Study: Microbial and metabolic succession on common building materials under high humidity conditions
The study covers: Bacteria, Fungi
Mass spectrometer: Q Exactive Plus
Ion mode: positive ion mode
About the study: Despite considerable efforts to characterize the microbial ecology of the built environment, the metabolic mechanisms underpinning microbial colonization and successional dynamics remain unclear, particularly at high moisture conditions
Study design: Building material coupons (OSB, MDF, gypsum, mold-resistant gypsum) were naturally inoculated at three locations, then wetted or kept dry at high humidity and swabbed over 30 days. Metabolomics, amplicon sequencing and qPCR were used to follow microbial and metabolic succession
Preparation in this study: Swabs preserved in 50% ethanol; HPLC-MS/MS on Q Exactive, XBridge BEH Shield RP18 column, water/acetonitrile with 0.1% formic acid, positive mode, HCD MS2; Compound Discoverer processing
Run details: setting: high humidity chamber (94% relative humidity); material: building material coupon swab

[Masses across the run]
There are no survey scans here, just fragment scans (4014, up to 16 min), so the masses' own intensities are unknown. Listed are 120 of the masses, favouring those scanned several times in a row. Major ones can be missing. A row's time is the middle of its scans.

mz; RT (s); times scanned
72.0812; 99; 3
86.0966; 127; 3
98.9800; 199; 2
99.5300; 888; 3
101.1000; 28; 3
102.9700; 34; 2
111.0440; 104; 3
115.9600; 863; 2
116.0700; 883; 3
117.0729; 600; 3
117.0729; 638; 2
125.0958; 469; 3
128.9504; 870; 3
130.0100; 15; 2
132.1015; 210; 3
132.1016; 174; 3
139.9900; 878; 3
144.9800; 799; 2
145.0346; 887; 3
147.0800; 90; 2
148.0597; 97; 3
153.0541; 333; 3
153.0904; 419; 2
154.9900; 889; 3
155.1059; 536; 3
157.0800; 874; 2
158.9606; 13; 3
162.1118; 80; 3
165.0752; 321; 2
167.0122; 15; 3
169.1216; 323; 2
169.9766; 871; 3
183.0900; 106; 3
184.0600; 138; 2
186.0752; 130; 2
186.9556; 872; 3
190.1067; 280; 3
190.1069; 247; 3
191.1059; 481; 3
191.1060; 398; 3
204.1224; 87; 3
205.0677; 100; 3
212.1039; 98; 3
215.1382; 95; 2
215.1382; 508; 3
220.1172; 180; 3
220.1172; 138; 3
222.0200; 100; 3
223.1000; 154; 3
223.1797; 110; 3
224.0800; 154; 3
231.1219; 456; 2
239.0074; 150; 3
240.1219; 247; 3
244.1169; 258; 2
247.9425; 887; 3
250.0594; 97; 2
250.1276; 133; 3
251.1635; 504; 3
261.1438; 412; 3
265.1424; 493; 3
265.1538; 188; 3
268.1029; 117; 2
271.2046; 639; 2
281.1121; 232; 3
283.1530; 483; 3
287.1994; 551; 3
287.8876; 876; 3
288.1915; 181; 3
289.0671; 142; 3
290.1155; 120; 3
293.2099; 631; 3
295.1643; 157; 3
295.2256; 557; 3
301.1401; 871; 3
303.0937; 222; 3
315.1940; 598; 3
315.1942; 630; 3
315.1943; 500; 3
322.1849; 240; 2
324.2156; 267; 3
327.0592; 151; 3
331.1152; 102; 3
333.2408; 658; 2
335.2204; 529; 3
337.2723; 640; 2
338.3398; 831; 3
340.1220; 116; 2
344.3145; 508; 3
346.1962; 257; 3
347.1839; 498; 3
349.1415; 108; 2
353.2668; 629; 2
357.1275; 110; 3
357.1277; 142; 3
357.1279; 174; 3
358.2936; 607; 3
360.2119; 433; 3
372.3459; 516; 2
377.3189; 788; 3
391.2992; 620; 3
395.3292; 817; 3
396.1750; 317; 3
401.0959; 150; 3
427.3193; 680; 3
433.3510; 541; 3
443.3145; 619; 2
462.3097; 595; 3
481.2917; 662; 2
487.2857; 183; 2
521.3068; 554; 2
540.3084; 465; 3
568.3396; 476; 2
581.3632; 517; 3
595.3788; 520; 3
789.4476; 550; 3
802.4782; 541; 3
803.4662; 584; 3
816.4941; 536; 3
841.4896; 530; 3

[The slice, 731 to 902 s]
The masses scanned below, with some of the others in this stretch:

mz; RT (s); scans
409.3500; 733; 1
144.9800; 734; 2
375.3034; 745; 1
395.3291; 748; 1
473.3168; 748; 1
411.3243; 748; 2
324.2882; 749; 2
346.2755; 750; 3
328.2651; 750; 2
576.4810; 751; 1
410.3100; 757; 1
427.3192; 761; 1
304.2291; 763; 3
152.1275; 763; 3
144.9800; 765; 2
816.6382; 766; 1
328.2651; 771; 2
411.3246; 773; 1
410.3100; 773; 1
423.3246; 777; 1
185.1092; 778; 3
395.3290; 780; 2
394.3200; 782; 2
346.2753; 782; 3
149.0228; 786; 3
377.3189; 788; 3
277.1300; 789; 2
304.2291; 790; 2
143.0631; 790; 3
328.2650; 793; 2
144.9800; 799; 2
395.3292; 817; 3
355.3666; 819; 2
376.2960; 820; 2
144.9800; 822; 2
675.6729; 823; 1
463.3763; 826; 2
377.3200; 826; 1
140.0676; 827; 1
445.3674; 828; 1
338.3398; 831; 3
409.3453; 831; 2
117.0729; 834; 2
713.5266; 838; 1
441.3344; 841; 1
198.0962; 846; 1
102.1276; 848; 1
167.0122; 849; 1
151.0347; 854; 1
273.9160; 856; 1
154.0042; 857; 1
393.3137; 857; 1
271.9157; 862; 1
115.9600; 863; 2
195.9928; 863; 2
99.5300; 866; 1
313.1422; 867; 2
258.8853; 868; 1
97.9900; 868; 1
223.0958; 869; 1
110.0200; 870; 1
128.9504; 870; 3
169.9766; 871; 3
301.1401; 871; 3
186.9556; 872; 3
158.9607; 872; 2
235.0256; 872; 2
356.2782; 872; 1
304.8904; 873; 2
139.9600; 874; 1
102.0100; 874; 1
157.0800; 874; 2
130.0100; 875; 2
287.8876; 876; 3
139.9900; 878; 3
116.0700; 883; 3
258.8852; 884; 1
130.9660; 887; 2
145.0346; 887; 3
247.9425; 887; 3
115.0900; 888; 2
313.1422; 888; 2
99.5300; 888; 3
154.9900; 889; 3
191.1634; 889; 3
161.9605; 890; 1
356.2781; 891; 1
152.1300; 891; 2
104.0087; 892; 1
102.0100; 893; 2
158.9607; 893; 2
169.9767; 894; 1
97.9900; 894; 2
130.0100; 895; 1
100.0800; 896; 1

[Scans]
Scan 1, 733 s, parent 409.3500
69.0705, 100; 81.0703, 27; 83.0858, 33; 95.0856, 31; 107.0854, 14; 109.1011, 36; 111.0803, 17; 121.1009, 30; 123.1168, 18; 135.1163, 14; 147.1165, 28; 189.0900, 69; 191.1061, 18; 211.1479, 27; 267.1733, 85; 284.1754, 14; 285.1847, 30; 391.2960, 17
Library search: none. No formula scored well. Low-mass fragments fit 121.1009 C9H13+, 109.1011 C8H13+, 95.0856 C7H11+, 83.0858 C6H11+, 69.0705 C5H9+.

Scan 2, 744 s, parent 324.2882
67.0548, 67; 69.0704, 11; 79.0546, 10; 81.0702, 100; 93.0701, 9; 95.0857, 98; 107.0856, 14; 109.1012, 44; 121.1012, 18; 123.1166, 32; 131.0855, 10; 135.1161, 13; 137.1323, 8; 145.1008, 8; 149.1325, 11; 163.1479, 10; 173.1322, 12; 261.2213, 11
Fragment formulas: 123.1166 C9H15+, 121.1012 C9H13+, 109.1012 C8H13+, 95.0857 C7H11+, 81.0702 C6H9+, 67.0548 C5H7+. Composition C20H38NO2+; not identified further. Class: Fatty Acyls.

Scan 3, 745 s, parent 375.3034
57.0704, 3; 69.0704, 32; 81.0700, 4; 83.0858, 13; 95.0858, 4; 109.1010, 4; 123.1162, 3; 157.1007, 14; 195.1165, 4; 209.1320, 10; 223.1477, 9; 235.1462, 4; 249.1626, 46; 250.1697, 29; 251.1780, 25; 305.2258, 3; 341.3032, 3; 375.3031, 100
Composition C28H39+; not identified further.

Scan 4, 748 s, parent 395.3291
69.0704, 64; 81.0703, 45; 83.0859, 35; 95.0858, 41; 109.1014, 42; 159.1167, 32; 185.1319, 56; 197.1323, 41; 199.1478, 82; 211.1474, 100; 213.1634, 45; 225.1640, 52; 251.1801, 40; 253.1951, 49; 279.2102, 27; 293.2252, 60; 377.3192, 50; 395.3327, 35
Fragment formulas: 293.2252 C22H29+, 211.1474 C16H19+, 199.1478 C15H19+, 69.0704 C5H9+. Composition C28H43O+; not identified further. Class: Steroids and steroid derivatives.
Structure candidates for C28H42O [M+H]+, most likely first: CC(C)C(C)C=CC(C)C1CC=C2C3=C(CCC21C)C1(C)CCC(O)CC1=CC3 10% | not listed 90%

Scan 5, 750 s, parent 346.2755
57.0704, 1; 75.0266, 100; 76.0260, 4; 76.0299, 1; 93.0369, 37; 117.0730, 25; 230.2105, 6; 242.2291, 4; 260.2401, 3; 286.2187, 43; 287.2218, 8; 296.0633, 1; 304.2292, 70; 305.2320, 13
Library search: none. Ranked ion formulas (unconfirmed): C19H40NO2S+ 0.13. Mass differences fit C3H6 to 304.2292.

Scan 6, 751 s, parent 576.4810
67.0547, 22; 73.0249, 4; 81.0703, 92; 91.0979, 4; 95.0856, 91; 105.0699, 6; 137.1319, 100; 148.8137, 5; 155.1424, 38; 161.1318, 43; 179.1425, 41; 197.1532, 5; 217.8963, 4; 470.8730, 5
Tentative composition C32H66NO7+.

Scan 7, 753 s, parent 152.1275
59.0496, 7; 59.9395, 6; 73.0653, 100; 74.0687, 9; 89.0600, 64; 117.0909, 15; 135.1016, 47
Fragments: 135.1016 C6H15O3+, 89.0600 C4H9O2+, 73.0653 C4H9O+. Likely 2-(2-Ethoxyethoxy)ethanol, CCOCCOCCO (C6H14O3, [M+NH4]+). Class: Organooxygen compounds.
Structure candidates for C6H14O3 [M+NH4]+, most likely first: 2-(2-Ethoxyethoxy)ethanol, CCOCCOCCO 81% | not listed 19%

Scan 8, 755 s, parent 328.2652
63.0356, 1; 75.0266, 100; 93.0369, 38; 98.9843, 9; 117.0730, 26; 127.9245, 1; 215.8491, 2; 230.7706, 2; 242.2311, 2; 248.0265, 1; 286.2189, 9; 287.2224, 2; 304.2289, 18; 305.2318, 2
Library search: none. Ranked ion formulas (unconfirmed): C19H38NOS+ 0.48.

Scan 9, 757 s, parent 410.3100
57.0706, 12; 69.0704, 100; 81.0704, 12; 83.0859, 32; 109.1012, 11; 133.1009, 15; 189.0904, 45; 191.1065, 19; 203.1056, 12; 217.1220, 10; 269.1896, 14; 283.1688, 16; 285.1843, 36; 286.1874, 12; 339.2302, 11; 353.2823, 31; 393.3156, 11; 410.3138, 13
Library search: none. No formula scored well. Low-mass fragments fit 133.1009 C10H13+, 109.1012 C8H13+, 83.0859 C6H11+, 81.0704 C6H9+, 69.0704 C5H9+.

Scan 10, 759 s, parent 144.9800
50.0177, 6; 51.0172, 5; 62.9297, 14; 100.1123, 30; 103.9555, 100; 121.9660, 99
Reads as inorganic or metal-containing ion.

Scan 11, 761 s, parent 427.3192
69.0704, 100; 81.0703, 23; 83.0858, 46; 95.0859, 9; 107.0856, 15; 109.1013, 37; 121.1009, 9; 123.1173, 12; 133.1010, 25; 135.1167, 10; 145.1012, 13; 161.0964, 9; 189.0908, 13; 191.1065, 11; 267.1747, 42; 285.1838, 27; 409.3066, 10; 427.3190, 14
Likely formula C28H42O3 ([M+H]+, ion C28H43O3+). Class: Steroids and steroid derivatives.
Structure candidates for C28H42O3 [M+H]+, most likely first: 5,8-Epidioxyergosta-6,9(11),22-trien-3-ol, CC(C)C(C)C=CC(C)C1CCC2C34C=CC5(CC(O)CCC5(C)C3=CCC12C)OO4 7% | CC(C)C(C)C=CC(C)C1CCC2C3C(=O)C4OC45CC(O)CCC5(C)C3=CCC12C 6% | not listed 87%

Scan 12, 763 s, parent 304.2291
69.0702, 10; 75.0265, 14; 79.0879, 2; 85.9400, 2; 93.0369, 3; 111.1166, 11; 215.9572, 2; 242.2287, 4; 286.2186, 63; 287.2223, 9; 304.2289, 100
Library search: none. Ranked ion formulas (unconfirmed): C16H34NO2S+ 0.49. Mass differences fit H2O to 286.2186. Low-mass fragments fit 111.1166 C8H15+, 69.0702 C5H9+.

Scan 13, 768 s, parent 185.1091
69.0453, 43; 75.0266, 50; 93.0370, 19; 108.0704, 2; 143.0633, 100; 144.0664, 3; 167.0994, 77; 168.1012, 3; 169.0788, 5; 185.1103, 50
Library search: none. No formula scored well. Mass differences fit H2O to 167.0994, C3H6 to 143.0633.

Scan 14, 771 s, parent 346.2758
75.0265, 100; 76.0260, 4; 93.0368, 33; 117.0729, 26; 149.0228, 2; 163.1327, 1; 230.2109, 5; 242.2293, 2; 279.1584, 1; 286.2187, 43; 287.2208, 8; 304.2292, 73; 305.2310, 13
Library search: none. Ranked ion formulas (unconfirmed): C19H40NO2S+ 0.23. Mass differences fit C3H6 to 304.2292.

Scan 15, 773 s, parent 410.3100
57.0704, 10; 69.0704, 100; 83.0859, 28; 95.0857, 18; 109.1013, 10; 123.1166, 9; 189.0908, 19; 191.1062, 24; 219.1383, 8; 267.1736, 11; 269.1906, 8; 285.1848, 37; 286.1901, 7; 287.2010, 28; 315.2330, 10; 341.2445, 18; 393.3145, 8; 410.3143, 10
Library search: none. No formula scored well. Low-mass fragments fit 109.1013 C8H13+, 95.0857 C7H11+, 83.0859 C6H11+, 69.0704 C5H9+, 57.0704 C4H9+.

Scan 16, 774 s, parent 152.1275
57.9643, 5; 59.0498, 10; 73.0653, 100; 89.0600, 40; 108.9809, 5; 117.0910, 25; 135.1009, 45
Likely 2-(2-Ethoxyethoxy)ethanol, CCOCCOCCO (C6H14O3, [M+NH4]+). Class: Organooxygen compounds.
Structure candidates for C6H14O3 [M+NH4]+, most likely first: 2-(2-Ethoxyethoxy)ethanol, CCOCCOCCO 81% | not listed 19%

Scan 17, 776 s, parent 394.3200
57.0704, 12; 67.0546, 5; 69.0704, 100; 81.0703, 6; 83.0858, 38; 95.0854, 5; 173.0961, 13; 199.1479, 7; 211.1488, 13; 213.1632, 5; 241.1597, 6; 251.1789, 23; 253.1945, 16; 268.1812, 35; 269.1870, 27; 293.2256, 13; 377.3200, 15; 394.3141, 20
Assigned product ions: 268.1812 C17H22N3+, 83.0858 C6H11+, 69.0704 C5H9+. Tentative composition C26H40N3+.

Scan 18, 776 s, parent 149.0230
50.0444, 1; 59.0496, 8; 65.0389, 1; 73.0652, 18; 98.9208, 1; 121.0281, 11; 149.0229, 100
Fragment formulas: 121.0281 C7H5O2+, 65.0389 C5H5+. Composition C8H5O3+; not identified further.

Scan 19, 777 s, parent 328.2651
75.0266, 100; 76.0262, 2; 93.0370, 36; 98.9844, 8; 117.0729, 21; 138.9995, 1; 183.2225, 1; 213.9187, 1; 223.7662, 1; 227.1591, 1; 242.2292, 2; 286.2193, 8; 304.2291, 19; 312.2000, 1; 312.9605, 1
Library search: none. Ranked ion formulas (unconfirmed): C19H38NOS+ 0.31.

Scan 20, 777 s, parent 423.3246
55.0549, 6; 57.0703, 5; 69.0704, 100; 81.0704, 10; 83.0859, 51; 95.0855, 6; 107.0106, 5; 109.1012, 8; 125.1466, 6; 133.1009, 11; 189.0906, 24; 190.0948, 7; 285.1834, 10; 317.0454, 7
Composition C29H43O2+; not identified further. Class: Steroids and steroid derivatives.

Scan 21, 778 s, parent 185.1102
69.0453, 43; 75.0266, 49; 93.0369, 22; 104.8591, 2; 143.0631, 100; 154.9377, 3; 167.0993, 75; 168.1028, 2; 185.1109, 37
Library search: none. No formula scored well. Mass differences fit H2O to 167.0993, C3H6 to 143.0631. Low-mass fragments fit 69.0453 C3H5N2+.

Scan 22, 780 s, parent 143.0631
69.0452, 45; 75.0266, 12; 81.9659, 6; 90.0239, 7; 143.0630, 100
Tentative composition C6H11N2S+.
Structure candidates for C6H10N2S [M+H]+, most likely first: 3-imidazol-1-ylpropane-1-thiol, SCCCn1ccnc1 39% | not listed 61%

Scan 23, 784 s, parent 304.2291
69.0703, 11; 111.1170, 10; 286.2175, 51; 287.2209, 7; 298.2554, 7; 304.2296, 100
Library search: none. No formula scored well. Low-mass fragments fit 111.1170 C8H15+, 69.0703 C5H9+.

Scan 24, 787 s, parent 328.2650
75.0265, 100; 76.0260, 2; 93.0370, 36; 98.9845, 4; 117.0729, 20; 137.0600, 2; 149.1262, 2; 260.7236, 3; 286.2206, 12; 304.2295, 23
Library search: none. Ranked ion formulas (unconfirmed): C19H38NOS+ 0.31.

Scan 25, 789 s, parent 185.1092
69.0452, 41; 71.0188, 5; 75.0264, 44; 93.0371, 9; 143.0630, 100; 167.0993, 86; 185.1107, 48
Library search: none. No formula scored well. Mass differences fit H2O to 167.0993, C3H6 to 143.0630. Low-mass fragments fit 69.0452 C3H5N2+.

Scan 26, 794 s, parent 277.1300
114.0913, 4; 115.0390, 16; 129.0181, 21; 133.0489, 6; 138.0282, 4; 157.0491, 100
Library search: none. No formula scored well. Low-mass fragments fit 129.0181 C5H5O4+, 115.0390 C5H7O3+.

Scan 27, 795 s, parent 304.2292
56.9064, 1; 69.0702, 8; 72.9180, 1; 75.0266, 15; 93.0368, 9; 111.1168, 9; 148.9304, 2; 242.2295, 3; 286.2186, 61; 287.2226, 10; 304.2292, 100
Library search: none. Ranked ion formulas (unconfirmed): C16H34NO2S+ 0.49. Mass differences fit H2O to 286.2186. Low-mass fragments fit 111.1168 C8H15+, 69.0702 C5H9+.

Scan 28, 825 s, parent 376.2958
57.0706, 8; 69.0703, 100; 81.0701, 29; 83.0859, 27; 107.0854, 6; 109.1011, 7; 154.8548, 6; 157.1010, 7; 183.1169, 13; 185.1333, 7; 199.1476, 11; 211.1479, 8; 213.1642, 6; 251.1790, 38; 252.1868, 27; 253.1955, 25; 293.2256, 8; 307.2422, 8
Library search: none. No formula scored well. Low-mass fragments fit 157.1010 C12H13+, 109.1011 C8H13+, 83.0859 C6H11+, 81.0701 C6H9+, 69.0703 C5H9+.

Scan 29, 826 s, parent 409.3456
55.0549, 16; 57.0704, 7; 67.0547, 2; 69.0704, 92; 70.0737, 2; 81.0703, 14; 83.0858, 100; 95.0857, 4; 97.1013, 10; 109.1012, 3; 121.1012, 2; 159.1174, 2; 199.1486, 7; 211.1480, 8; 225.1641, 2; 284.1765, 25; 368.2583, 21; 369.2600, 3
Composition C29H45O+; not identified further. Class: Steroids and steroid derivatives.

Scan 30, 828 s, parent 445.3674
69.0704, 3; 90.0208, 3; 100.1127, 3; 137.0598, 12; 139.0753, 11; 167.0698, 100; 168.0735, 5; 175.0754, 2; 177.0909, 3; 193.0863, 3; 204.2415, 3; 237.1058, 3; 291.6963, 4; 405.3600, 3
Tentative composition C29H49O3+. Another ion of the same compound would help confirm this.

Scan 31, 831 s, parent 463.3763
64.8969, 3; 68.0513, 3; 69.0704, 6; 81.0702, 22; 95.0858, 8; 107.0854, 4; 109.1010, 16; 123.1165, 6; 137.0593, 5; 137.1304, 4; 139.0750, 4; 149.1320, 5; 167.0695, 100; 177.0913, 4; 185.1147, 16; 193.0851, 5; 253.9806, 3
Tentative composition C29H51O4+.
Structure candidates for C29H50O4 [M+H]+, most likely first: Alpha-Tocospiro A, CC(=O)C1(O)C(C)=C(C)C(=O)C12CCC(C)(CCCC(C)CCCC(C)CCCC(C)C)O2 34% | CC(=O)C12OC(C)(CCCC(C)CCCC(C)CCCC(C)C)CCC1(O)C(=O)C(C)=C2C 5% | not listed 61%

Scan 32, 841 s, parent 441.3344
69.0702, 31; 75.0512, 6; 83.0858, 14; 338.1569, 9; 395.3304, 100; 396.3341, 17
Composition C29H45O3+; not identified further.

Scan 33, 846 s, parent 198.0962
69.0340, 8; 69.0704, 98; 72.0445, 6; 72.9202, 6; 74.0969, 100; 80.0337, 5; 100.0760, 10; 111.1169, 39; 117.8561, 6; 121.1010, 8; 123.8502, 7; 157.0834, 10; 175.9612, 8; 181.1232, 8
Tentative composition C6H16NO6+. Another ion of the same compound would help confirm this.

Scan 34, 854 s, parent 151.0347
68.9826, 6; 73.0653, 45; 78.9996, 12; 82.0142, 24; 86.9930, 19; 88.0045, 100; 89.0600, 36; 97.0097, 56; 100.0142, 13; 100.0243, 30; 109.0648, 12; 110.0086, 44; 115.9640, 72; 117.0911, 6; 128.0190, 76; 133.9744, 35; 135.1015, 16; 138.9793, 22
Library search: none. No formula scored well.

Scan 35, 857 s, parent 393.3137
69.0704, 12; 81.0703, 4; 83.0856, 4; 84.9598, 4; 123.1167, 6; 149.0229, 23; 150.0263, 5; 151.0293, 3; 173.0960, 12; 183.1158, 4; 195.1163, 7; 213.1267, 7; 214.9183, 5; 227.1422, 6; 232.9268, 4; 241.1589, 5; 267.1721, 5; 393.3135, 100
Tentative composition C28H41O+. A better scan would help confirm this.
Structure candidates for C28H44O3 [M+H-2H2O]+, most likely first: Ergosterol peroxide, CC(C)C(C)C=CC(C)C1CCC2C1(C)CCC1C23C=CC2(CC(O)CCC12C)OO3 29% | not listed 71%

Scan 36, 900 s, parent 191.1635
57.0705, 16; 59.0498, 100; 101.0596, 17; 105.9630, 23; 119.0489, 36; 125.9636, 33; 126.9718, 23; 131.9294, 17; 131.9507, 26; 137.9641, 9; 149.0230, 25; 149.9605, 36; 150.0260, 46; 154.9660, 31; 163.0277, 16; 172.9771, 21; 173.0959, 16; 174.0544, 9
Tentative composition C10H23O3+. A better scan would help confirm this. Much of the strong signal is not assigned to this ion.

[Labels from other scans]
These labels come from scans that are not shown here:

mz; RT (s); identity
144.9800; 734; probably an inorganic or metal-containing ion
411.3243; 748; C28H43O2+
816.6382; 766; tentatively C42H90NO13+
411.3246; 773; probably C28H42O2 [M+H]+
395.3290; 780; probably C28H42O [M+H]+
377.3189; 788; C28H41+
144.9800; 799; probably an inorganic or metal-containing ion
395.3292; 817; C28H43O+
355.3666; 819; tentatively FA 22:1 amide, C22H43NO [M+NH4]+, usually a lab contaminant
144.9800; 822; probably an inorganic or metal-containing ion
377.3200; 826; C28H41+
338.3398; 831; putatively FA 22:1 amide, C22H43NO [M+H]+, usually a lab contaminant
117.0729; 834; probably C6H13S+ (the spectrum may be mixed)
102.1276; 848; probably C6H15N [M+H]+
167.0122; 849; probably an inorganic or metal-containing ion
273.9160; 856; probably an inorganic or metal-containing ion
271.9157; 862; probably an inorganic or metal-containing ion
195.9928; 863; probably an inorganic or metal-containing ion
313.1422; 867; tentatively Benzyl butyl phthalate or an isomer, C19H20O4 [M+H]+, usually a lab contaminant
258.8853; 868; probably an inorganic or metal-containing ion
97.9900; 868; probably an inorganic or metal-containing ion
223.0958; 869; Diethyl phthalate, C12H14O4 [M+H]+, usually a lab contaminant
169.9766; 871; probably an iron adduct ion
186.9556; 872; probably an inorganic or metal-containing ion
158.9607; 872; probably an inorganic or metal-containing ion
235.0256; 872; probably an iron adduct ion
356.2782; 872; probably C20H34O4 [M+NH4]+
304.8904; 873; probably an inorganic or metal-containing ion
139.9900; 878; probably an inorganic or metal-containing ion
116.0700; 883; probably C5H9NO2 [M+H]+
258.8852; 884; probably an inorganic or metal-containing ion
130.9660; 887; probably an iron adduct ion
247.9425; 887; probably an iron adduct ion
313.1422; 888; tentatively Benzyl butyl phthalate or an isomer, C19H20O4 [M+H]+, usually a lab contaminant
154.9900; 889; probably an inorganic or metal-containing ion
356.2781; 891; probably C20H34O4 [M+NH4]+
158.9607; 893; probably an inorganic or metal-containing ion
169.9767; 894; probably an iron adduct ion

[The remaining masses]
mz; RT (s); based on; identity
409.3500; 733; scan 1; unlabelled
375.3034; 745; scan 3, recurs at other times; C28H39+ (perhaps background, or a peak's tail)
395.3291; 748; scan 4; C28H43O+
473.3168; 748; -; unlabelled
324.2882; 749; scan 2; C20H38NO2+
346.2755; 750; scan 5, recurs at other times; unlabelled (perhaps background, or a peak's tail)
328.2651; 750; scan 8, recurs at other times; unlabelled (perhaps background, or a peak's tail)
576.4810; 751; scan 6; tentatively C32H66NO7+
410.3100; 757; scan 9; unlabelled
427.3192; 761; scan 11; probably C28H42O3 [M+H]+
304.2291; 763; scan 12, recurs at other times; unlabelled (perhaps background, or a peak's tail)
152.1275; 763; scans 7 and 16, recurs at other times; likely 2-(2-Ethoxyethoxy)ethanol, C6H14O3 [M+NH4]+, usually a lab contaminant (perhaps background, or a peak's tail)
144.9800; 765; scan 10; probably an inorganic or metal-containing ion
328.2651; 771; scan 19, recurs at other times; unlabelled (perhaps background, or a peak's tail)
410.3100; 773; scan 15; unlabelled
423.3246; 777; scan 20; C29H43O2+
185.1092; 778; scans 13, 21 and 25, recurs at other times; unlabelled (perhaps background, or a peak's tail)
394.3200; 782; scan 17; tentatively C26H40N3+
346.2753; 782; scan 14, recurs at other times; unlabelled (perhaps background, or a peak's tail)
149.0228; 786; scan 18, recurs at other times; probably C8H5O3+ (perhaps background, or a peak's tail)
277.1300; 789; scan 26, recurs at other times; unlabelled (perhaps background, or a peak's tail)
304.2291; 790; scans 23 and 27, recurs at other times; unlabelled (perhaps background, or a peak's tail)
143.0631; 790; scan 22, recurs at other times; tentatively C6H11N2S+ (perhaps background, or a peak's tail)
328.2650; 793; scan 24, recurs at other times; unlabelled (perhaps background, or a peak's tail)
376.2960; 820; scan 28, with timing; probably [M+K]+ of the molecule that gives 355.3666 (tentatively FA 22:1 amide), usually a lab contaminant
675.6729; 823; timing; probably [2M+H]+ of the molecule that gives 355.3666 (tentatively FA 22:1 amide), usually a lab contaminant
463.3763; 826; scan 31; tentatively C29H51O4+
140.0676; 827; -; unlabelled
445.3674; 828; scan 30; tentatively C29H49O3+
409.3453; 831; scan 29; C29H45O+
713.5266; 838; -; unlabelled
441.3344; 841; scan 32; C29H45O3+
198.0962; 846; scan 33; tentatively C6H16NO6+
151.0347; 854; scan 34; unlabelled
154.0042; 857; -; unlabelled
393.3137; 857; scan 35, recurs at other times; tentatively C28H41O+ (perhaps background, or a peak's tail)
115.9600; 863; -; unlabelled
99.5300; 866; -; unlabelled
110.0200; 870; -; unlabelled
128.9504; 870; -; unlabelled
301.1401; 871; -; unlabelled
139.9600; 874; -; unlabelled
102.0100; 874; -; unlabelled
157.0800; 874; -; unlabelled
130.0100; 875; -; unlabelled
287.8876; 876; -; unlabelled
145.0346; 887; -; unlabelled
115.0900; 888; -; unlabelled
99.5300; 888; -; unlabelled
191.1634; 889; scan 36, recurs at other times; tentatively C10H23O3+ (the spectrum may be mixed) (perhaps background, or a peak's tail)
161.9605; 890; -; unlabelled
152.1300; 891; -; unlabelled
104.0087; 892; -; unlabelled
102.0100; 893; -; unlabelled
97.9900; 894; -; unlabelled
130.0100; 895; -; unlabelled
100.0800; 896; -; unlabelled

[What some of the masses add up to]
- At 819 s, 3 masses probably come from one molecule, tentatively FA 22:1 amide (C22H43NO), usually a lab contaminant: 355.3666 [M+NH4]+, 376.2960 [M+K]+ and 675.6729 [2M+H]+.